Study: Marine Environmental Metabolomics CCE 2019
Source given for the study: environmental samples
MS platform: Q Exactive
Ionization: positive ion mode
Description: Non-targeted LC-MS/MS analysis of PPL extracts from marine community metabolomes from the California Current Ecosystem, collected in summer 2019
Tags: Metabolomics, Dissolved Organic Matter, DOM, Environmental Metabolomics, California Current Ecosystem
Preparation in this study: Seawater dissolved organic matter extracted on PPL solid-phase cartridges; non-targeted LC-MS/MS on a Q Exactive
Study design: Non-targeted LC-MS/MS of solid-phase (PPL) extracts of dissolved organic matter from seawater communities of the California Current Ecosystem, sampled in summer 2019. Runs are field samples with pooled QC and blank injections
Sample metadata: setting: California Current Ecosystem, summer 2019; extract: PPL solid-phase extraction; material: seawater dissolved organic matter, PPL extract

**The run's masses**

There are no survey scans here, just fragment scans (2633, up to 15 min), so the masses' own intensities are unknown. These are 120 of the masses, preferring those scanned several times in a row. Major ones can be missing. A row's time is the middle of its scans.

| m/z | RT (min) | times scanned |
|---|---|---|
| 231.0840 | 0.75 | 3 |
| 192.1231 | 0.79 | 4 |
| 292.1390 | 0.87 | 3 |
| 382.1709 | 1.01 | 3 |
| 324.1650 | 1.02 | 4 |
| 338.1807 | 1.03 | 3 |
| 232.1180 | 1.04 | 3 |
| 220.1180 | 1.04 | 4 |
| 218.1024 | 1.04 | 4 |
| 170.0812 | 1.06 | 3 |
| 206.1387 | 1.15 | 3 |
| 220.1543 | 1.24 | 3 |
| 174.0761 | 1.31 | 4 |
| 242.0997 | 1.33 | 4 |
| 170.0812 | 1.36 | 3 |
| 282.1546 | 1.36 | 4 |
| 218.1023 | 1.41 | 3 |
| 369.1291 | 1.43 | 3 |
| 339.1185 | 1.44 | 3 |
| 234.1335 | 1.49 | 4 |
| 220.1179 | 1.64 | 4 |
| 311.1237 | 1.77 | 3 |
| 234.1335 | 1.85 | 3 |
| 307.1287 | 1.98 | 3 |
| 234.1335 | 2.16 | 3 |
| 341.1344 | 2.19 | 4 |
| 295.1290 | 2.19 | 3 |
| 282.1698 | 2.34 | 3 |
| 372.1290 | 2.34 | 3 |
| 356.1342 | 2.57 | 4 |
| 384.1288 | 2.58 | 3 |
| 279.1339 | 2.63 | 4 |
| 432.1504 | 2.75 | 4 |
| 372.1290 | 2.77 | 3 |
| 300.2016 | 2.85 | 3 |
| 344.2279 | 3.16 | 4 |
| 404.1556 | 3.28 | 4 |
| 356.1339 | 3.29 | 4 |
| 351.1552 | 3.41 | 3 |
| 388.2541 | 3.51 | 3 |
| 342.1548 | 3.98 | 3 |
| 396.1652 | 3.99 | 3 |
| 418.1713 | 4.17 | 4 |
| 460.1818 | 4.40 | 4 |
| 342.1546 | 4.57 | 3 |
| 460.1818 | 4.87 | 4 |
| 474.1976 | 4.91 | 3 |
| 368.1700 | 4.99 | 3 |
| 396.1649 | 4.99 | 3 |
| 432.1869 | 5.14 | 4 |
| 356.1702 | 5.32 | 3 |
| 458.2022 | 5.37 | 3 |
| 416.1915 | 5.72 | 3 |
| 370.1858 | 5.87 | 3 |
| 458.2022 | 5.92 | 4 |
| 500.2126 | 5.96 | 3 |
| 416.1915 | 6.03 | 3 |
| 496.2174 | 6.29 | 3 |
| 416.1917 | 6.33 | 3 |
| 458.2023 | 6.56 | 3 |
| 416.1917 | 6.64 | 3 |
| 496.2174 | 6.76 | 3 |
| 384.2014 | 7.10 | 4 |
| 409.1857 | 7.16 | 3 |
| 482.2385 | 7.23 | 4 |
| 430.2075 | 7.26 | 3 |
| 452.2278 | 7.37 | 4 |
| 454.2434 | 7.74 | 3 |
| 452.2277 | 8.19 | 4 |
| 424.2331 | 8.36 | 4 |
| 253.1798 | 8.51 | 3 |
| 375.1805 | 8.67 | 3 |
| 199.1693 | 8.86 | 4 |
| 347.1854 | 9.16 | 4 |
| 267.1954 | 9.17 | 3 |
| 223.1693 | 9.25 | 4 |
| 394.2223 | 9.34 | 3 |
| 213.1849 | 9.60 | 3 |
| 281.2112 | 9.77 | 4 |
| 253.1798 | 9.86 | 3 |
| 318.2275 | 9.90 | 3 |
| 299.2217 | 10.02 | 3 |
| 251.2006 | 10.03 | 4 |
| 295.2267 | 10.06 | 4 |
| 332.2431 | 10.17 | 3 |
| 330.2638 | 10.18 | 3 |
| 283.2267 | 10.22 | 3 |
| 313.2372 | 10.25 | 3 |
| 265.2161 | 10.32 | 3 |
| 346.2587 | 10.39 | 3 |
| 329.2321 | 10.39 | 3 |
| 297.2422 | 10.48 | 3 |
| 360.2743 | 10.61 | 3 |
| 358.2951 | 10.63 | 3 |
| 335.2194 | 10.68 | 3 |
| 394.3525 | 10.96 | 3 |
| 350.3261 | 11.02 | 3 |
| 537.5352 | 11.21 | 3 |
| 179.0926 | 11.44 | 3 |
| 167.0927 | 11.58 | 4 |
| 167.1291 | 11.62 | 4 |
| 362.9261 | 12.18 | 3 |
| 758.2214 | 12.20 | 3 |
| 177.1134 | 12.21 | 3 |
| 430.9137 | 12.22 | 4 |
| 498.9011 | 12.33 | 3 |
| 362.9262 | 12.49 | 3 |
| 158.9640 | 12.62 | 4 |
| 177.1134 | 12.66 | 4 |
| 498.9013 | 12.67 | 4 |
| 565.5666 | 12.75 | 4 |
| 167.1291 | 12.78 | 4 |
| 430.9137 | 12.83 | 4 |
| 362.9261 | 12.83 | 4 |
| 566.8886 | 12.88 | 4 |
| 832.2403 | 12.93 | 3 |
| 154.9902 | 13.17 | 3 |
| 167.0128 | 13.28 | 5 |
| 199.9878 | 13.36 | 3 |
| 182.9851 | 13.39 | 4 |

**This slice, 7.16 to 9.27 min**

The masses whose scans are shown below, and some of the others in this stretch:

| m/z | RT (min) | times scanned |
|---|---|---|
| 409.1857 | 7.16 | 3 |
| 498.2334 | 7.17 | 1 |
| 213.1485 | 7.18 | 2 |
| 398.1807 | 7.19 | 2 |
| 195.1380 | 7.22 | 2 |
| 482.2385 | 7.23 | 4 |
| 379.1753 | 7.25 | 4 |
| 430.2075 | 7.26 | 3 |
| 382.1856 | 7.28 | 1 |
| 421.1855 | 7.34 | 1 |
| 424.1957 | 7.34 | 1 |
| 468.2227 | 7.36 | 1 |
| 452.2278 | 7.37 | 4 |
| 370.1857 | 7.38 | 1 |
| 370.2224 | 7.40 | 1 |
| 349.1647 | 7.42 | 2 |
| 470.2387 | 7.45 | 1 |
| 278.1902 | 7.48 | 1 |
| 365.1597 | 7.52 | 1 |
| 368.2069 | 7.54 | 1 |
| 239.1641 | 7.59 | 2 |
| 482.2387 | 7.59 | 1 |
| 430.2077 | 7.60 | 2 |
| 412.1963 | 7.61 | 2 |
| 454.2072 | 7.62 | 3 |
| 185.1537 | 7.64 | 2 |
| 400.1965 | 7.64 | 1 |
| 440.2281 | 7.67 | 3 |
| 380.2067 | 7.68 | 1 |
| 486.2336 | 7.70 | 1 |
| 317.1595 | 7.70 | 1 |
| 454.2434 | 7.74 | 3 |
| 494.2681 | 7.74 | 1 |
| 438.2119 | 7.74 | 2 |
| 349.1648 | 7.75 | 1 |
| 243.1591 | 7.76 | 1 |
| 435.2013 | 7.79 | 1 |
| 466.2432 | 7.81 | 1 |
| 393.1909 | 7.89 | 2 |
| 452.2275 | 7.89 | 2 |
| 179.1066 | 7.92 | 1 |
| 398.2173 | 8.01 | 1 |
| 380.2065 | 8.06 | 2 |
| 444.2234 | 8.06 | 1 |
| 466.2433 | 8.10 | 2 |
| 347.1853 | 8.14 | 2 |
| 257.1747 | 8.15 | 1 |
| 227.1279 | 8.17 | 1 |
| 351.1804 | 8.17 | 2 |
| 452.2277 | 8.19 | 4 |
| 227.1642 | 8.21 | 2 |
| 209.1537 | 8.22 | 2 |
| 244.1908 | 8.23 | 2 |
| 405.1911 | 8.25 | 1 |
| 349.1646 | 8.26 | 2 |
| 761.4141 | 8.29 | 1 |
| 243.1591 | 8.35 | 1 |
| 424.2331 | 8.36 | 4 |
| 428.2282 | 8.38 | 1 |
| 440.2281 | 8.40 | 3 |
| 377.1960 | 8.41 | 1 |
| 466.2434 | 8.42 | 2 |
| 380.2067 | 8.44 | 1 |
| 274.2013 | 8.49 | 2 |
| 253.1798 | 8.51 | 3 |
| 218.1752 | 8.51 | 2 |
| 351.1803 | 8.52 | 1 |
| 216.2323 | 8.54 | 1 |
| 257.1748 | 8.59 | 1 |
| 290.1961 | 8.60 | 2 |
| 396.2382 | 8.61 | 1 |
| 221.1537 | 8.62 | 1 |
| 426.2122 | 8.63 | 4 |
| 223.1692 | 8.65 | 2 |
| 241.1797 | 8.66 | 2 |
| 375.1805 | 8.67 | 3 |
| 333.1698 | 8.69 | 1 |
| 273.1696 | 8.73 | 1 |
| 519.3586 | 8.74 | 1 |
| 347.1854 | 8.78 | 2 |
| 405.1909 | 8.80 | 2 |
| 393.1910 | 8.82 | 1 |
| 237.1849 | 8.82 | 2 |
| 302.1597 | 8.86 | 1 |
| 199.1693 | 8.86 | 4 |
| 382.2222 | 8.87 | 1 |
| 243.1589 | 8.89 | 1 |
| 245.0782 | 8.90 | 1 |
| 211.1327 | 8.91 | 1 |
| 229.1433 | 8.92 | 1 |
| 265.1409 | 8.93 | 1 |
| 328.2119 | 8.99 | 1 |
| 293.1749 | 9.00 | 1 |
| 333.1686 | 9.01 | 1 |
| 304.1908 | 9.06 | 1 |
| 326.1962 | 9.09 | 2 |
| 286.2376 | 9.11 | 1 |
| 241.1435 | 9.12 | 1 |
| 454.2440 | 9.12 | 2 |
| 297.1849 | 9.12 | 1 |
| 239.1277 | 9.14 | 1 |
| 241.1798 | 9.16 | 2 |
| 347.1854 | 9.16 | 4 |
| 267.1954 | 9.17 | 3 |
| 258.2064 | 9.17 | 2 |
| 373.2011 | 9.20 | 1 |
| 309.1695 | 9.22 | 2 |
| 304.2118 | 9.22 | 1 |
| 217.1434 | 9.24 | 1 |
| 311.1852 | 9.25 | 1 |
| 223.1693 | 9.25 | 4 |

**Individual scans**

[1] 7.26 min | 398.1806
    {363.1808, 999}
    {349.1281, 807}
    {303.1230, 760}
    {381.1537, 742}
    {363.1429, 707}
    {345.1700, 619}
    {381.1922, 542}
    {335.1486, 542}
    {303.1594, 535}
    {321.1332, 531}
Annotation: C19H28NO8+; most likely C19H24O8 as [M+NH4]+. No structure assigned.

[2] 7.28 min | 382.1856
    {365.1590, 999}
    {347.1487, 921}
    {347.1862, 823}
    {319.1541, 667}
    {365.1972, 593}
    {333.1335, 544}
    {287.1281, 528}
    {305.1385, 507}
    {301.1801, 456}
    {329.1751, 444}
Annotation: C19H28NO7+; most likely C19H24O7 as [M+NH4]+. No structure assigned.

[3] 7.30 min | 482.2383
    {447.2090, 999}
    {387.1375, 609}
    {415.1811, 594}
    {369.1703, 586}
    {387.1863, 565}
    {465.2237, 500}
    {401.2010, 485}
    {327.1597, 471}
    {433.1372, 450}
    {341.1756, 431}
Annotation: Ion formula C24H36NO9+; adduct and structure open. Some main peaks are unassigned, so the spectrum may be mixed.

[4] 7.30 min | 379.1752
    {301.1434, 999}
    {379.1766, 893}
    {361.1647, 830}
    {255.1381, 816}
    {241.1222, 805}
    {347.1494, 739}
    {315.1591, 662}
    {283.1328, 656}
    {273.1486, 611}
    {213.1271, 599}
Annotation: C20H27O7+; most likely C20H26O7 as [M+H]+. No structure assigned. Estimated probability 0.86.

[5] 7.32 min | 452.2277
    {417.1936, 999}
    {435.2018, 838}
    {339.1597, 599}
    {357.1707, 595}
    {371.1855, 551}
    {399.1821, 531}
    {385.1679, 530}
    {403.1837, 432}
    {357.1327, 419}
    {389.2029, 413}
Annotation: C23H34NO8+; most likely C23H30O8 as [M+NH4]+. No structure assigned.

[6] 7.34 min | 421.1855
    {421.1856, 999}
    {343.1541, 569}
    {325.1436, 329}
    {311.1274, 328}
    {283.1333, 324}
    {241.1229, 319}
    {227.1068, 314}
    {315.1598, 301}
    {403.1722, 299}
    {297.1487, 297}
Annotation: C22H29O8+; most likely C22H28O8 as [M+H]+. No structure assigned. Estimated probability 0.87.

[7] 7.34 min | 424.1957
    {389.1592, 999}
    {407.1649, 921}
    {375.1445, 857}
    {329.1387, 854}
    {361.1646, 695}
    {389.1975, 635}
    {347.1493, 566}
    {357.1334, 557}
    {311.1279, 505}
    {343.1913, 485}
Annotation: C21H30NO8+; most likely C21H26O8 as [M+NH4]+. No structure assigned. Estimated probability 0.96.

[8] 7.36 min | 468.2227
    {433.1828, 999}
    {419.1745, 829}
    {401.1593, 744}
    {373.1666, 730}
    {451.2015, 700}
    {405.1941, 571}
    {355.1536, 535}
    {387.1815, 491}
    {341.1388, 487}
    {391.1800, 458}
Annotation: Ion formula C23H34NO9+; adduct and structure open.

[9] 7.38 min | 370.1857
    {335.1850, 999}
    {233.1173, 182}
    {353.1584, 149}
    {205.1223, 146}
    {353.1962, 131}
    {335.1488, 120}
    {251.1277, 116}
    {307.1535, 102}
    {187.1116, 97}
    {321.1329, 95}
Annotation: C18H28NO7+; most likely C18H24O7 as [M+NH4]+. No structure assigned. Some main peaks are unassigned, so the spectrum may be mixed.

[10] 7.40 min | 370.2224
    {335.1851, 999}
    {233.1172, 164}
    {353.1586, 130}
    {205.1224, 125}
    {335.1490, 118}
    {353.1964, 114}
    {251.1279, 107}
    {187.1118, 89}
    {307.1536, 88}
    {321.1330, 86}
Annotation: C19H32NO6+; most likely C19H28O6 as [M+NH4]+. No structure assigned.

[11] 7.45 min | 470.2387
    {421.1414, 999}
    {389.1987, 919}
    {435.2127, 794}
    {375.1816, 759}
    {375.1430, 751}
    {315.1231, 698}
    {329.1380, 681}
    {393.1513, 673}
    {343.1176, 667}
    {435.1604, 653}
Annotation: C23H36NO9+; most likely C23H32O9 as [M+NH4]+. No structure assigned.

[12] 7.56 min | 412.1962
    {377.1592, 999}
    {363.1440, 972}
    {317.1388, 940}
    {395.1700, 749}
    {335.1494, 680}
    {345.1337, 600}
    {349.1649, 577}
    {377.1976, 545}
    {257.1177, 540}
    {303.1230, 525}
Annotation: C20H30NO8+; most likely C20H26O8 as [M+NH4]+. No structure assigned. Estimated probability 0.99.

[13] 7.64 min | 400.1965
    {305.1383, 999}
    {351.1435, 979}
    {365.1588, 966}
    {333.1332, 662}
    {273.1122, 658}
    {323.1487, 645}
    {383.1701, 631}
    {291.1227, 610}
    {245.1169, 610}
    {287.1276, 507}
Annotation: C19H30NO8+; most likely C19H26O8 as [M+NH4]+. No structure assigned.

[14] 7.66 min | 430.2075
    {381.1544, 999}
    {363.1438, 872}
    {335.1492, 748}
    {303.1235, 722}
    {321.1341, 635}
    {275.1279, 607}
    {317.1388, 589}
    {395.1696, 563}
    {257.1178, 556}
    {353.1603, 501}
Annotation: C20H32NO9+; most likely C20H28O9 as [M+NH4]+. No structure assigned.

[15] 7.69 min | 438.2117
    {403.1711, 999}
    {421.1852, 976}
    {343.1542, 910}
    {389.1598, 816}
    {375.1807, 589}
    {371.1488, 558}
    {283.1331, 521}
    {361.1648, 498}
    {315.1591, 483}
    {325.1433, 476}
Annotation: C22H32NO8+; most likely C22H28O8 as [M+NH4]+. No structure assigned.

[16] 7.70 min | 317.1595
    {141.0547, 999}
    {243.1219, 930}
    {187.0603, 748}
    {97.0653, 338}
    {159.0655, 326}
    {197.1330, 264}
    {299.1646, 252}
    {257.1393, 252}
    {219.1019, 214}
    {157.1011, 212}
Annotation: Tentative composition C15H25O7+. Estimated probability 0.52.

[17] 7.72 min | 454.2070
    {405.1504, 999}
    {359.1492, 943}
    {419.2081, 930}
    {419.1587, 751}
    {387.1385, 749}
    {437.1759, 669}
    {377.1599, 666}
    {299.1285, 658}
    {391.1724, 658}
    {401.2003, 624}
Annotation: Ion formula C22H32NO9+; adduct and structure open. Estimated probability 1.00.

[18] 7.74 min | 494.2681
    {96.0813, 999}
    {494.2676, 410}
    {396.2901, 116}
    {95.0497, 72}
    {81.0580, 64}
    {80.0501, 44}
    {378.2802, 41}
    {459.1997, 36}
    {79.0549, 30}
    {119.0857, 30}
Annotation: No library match. No confident formula. Fragments with one fitting formula: 96.0813 C6H10N+, 95.0497 C6H7O+.

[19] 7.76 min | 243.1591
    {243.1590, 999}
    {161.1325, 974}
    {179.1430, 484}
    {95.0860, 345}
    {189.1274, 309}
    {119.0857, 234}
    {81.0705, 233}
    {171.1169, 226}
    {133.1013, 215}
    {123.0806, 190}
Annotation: C13H23O4+; most likely C13H22O4 as [M+H]+. No structure assigned. Estimated probability 0.97. Likely class: Fatty Acyls.

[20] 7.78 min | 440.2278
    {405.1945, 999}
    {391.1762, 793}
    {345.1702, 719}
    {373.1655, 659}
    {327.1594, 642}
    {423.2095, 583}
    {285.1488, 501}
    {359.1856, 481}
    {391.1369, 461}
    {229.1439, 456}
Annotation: C22H34NO8+; most likely C22H30O8 as [M+NH4]+. No structure assigned.

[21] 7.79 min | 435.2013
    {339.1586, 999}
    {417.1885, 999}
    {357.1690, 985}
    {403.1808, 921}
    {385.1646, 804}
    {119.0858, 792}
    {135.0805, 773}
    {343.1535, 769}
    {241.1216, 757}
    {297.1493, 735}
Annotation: Tentative composition C23H31O8+. Estimated probability 0.88.
Ranked candidates for C23H30O8 [M+H]+:
COC(=O)C1CC(OC(C)=O)C(=O)C2C1(C)CCC1C(O)OC(c3ccoc3)CC12C: 13%
COC1=CC(C)C2CC3OC(=O)CC4C(C)(OC(C)=O)C(=O)C(O)C(C2(C)C1=O)C34C: 5%
C=C1C(=O)C23CC1C(O)C(OC(C)=O)C2C12COC(OC)C1C(C)(C)CCC2OC3=O: 3%
C=C1C(=O)C23CC1CC(O)C2C1(COC3=O)C(OC(C)=O)CCC2(C)COC(OC)C21: 3%
not listed: 76%

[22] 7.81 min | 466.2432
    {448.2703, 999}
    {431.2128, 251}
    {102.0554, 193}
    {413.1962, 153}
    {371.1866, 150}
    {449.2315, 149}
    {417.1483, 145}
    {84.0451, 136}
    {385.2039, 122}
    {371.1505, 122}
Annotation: C24H36NO8+; most likely C24H32O8 as [M+NH4]+. No structure assigned.

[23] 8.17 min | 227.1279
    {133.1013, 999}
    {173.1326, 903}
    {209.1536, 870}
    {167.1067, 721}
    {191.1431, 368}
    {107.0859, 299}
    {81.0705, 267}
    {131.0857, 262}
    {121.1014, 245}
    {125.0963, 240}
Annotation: C12H19O4+; most likely C12H18O4 as [M+H]+. No structure assigned. Estimated probability 0.71.

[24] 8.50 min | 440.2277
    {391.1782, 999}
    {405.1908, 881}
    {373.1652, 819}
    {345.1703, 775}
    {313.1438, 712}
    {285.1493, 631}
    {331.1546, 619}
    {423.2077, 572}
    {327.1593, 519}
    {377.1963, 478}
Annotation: C22H34NO8+; most likely C22H30O8 as [M+NH4]+. No structure assigned.

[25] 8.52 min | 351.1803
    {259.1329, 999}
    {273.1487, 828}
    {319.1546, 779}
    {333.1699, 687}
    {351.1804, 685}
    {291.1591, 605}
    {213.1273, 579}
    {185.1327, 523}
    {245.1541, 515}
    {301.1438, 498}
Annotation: C19H27O6+; most likely C19H26O6 as [M+H]+. No structure assigned. Estimated probability 0.88.

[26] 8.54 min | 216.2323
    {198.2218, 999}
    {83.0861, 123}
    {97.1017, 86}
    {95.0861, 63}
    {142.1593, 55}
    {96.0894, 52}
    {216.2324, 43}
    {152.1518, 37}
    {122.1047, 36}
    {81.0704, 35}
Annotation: Tentatively the lipid SPB 13:0;O (C13H29NO, [M+H]+). Estimated probability 0.58.

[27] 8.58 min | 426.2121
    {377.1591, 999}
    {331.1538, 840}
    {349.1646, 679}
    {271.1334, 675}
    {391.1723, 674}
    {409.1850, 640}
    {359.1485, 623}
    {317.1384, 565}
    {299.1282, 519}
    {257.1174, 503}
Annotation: C21H32NO8+; most likely C21H28O8 as [M+NH4]+. No structure assigned.

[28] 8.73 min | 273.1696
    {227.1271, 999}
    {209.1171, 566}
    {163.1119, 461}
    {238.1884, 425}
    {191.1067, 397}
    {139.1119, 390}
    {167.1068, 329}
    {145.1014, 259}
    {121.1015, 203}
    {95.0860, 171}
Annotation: C14H25O5+; most likely C14H24O5 as [M+H]+. No structure assigned. Estimated probability 0.97.

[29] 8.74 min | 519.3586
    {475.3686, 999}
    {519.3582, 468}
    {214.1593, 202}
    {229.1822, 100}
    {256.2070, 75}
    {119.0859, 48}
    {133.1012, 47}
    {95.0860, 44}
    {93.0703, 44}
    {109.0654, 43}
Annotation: Tentative composition C33H47N2O3+. Estimated probability 0.86.

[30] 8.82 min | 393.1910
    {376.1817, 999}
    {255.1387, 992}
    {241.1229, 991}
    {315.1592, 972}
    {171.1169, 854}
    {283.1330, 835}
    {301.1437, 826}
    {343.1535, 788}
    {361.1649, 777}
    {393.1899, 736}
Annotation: C21H29O7+; most likely C21H28O7 as [M+H]+. No structure assigned. Estimated probability 0.85.

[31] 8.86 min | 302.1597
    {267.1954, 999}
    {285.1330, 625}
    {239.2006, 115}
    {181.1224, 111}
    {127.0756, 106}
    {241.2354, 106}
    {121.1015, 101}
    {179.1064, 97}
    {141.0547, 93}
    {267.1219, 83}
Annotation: Ion formula C14H24NO6+; adduct and structure open. This scan alone may not settle the call. Some main peaks are unassigned, so the spectrum may be mixed.

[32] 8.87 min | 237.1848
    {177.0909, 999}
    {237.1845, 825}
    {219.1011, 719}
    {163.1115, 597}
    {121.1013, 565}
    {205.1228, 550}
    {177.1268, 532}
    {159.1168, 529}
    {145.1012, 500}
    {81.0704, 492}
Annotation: C15H25O2+; most likely C15H24O2 as [M+H]+. No structure assigned. Estimated probability 0.93.

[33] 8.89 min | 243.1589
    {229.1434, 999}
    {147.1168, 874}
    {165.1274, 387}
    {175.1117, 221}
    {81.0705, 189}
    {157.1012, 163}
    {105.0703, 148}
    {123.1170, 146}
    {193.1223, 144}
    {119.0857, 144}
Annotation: Tentatively the lipid FA 12:2;O2 methyl ester (C13H22O4, [M+H]+). Estimated probability 0.55.

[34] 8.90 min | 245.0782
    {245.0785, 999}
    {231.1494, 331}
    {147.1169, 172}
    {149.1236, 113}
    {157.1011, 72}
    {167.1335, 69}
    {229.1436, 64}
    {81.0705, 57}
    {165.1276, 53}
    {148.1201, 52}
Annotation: C12H14NaO4+; most likely C12H14O4 as [M+Na]+. No structure assigned.

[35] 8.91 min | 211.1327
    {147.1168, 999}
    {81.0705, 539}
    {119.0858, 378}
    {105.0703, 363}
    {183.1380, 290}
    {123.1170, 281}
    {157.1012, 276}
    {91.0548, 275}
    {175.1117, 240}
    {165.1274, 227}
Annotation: Tentatively the lipid FA 12:2;O2 (C12H20O4, [M+H-H2O]+). Estimated probability 0.58.

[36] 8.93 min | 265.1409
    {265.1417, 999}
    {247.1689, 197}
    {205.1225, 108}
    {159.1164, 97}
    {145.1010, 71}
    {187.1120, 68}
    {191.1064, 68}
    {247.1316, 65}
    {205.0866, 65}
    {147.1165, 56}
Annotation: Appears at about the same time as scan 33, and the two masses fit one molecule, C13H22O4, as [M+H]+ there and [M+Na]+ here. That would make the ion C13H22NaO4+.

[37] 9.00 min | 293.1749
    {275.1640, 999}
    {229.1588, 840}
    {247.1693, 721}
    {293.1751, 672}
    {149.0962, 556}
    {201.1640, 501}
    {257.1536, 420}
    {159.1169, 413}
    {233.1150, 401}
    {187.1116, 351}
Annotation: C17H25O4+; most likely C17H24O4 as [M+H]+. No structure assigned. Estimated probability 0.85.

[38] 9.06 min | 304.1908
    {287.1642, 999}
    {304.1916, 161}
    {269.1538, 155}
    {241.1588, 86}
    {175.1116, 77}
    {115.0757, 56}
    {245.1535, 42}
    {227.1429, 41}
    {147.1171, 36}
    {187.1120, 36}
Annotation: C18H26NO3+; most likely C18H22O3 as [M+NH4]+. No structure assigned. Estimated probability 0.87.

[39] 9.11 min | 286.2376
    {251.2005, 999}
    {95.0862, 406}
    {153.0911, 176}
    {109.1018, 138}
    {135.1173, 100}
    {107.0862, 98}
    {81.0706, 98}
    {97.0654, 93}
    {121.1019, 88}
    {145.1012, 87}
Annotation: C16H32NO3+; most likely C16H28O3 as [M+NH4]+. No structure assigned. Estimated probability 0.84.

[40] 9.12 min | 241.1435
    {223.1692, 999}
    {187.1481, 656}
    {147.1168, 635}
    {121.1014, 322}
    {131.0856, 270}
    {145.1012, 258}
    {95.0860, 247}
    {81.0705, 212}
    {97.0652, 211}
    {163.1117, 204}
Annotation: Ion formula C13H21O4+; adduct and structure open. Estimated probability 0.91.

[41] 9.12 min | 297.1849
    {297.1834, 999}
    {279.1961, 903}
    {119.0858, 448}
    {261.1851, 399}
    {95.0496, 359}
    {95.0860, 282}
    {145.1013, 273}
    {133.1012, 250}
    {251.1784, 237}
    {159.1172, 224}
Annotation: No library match. No confident formula. Fragments with one fitting formula: 145.1013 C11H13+, 133.1012 C10H13+, 119.0858 C9H11+, 95.0860 C7H11+, 95.0496 C6H7O+.

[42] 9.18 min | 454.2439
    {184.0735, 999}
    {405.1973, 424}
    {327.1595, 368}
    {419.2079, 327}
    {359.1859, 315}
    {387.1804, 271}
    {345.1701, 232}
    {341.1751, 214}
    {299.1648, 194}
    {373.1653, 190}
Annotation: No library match. No confident formula. Losses from the precursor: H2O + NH3 to 419.2079.

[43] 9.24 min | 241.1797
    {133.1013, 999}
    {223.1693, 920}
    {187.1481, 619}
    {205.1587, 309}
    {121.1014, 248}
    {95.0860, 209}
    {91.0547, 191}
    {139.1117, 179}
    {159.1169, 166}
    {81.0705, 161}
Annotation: Ion formula C14H25O3+; adduct and structure open. Estimated probability 0.99.

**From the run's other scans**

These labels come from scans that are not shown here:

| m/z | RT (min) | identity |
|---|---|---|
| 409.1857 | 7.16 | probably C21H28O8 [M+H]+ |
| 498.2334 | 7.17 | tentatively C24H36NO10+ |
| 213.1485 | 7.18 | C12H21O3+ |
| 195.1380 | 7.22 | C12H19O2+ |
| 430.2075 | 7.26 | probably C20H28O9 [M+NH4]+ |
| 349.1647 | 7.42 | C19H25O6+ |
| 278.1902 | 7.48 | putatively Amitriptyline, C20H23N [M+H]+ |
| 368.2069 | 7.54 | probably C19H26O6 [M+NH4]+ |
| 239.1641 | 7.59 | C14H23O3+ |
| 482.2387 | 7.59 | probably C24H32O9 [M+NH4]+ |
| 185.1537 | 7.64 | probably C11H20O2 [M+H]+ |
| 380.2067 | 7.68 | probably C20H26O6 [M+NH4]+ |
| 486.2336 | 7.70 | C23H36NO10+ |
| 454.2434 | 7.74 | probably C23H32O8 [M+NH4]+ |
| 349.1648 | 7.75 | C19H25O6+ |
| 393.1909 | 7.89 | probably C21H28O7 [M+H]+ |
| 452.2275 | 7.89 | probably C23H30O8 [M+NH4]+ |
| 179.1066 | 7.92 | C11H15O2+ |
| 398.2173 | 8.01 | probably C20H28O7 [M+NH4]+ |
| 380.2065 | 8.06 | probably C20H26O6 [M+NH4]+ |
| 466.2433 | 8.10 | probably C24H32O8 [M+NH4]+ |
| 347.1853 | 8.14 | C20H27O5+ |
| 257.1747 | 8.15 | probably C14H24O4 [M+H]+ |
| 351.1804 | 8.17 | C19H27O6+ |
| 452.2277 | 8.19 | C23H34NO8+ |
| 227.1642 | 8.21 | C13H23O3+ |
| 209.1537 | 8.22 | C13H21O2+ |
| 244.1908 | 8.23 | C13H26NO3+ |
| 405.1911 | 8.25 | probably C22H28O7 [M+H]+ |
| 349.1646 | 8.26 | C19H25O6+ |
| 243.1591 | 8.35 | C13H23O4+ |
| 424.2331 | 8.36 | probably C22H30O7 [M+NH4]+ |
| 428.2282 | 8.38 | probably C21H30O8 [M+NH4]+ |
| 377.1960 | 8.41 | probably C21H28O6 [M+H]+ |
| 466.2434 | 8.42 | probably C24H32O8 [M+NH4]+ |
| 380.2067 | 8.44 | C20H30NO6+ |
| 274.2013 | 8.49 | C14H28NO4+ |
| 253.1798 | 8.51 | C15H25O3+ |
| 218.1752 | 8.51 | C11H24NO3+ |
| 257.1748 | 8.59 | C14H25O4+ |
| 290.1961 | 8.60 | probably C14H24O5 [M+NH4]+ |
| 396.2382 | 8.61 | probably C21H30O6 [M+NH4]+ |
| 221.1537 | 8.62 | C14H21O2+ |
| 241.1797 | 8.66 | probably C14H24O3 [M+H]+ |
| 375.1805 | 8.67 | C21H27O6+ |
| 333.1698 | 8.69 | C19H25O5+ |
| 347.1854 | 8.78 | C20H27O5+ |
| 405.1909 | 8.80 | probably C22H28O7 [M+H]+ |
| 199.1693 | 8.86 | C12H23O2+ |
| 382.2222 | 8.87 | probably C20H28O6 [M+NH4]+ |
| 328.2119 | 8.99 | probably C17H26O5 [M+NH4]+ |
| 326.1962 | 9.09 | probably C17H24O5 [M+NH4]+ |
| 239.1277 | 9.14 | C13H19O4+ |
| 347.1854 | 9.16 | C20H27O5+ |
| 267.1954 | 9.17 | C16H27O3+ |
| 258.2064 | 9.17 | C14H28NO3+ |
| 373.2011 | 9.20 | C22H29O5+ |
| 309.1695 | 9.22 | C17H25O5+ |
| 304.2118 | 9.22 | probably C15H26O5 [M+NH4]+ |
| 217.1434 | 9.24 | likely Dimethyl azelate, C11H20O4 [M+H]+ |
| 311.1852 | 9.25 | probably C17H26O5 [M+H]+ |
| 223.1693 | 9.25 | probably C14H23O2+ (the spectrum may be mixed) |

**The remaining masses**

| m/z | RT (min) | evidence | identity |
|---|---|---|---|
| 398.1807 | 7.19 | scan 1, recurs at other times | probably C19H24O8 [M+NH4]+ (perhaps background, or a peak's tail) |
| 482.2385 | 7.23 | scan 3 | probably C24H36NO9+ (the spectrum may be mixed) |
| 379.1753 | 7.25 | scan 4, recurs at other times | probably C20H26O7 [M+H]+ (perhaps background, or a peak's tail) |
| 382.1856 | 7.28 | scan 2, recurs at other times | probably C19H24O7 [M+NH4]+ (perhaps background, or a peak's tail) |
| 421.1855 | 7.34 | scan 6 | probably C22H28O8 [M+H]+ |
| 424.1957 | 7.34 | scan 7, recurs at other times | probably C21H26O8 [M+NH4]+ (perhaps background, or a peak's tail) |
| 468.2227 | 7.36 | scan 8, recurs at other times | probably C23H34NO9+ (perhaps background, or a peak's tail) |
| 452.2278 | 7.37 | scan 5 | probably C23H30O8 [M+NH4]+ |
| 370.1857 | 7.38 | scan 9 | probably C18H24O7 [M+NH4]+ (the spectrum may be mixed) |
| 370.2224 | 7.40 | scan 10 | probably C19H28O6 [M+NH4]+ |
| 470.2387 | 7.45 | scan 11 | probably C23H32O9 [M+NH4]+ |
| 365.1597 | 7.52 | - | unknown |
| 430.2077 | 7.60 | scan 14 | probably C20H28O9 [M+NH4]+ |
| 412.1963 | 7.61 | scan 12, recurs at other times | probably C20H26O8 [M+NH4]+ (perhaps background, or a peak's tail) |
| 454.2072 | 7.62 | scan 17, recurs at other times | C22H32NO9+ (perhaps background, or a peak's tail) |
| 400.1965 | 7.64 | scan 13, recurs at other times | probably C19H26O8 [M+NH4]+ (perhaps background, or a peak's tail) |
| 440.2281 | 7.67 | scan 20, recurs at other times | probably C22H30O8 [M+NH4]+ (perhaps background, or a peak's tail) |
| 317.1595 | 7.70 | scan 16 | tentatively C15H25O7+ |
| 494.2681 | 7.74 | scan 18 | unknown |
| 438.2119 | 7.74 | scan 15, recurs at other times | probably C22H28O8 [M+NH4]+ (perhaps background, or a peak's tail) |
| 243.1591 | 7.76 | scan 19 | probably C13H22O4 [M+H]+ |
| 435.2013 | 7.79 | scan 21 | tentatively C23H31O8+ |
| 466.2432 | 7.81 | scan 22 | probably C24H32O8 [M+NH4]+ |
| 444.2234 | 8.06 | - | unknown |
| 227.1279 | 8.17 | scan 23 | probably C12H18O4 [M+H]+ |
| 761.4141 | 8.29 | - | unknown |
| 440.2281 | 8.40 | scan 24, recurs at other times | probably C22H30O8 [M+NH4]+ (perhaps background, or a peak's tail) |
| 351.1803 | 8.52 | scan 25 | probably C19H26O6 [M+H]+ |
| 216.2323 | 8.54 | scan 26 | tentatively SPB 13:0;O, C13H29NO [M+H]+ |
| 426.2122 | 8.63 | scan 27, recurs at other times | probably C21H28O8 [M+NH4]+ (perhaps background, or a peak's tail) |
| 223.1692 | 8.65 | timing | probably [M+H-H2O]+ of the molecule that gives 241.1797 (C14H24O3) |
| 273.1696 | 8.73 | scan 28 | probably C14H24O5 [M+H]+ |
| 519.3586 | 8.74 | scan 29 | tentatively C33H47N2O3+ |
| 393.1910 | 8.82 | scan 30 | probably C21H28O7 [M+H]+ |
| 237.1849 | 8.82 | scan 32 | probably C15H24O2 [M+H]+ |
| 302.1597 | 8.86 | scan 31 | probably C14H24NO6+ (the spectrum may be mixed) |
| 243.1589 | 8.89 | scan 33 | tentatively FA 12:2;O2 methyl ester, C13H22O4 [M+H]+ |
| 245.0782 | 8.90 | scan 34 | probably C12H14O4 [M+Na]+ |
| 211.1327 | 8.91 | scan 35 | tentatively FA 12:2;O2, C12H20O4 [M+H-H2O]+ |
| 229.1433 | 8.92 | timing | probably [M+H]+ of the molecule that gives 211.1327 (tentatively FA 12:2;O2) |
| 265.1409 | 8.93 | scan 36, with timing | probably [M+Na]+ of the molecule that gives 243.1589 (tentatively FA 12:2;O2 methyl ester) |
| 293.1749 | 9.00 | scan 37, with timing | probably [M+H-H2O]+ of the molecule that gives 328.2119 (C17H26O5) |
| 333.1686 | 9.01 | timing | probably [M+Na]+ of the molecule that gives 328.2119 (C17H26O5) |
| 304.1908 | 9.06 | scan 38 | probably C18H22O3 [M+NH4]+ |
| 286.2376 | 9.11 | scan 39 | probably C16H28O3 [M+NH4]+ |
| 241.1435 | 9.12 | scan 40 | C13H21O4+ |
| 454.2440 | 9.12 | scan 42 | unknown |
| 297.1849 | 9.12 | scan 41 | unknown |
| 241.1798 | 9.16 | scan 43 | C14H25O3+ |

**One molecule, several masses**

- At 8.66 min, 2 masses probably come from one molecule, C14H24O3: 241.1797 [M+H]+ and 223.1692 [M+H-H2O]+.
- At 8.89 min, 2 masses probably come from one molecule, tentatively FA 12:2;O2 methyl ester (C13H22O4): 243.1589 [M+H]+ and 265.1409 [M+Na]+.
- At 8.91 min, 2 masses probably come from one molecule, tentatively FA 12:2;O2 (C12H20O4): 211.1327 [M+H-H2O]+ and 229.1433 [M+H]+.
- At 8.99 min, 3 masses probably come from one molecule, C17H26O5: 328.2119 [M+NH4]+, 333.1686 [M+Na]+ and 293.1749 [M+H-H2O]+.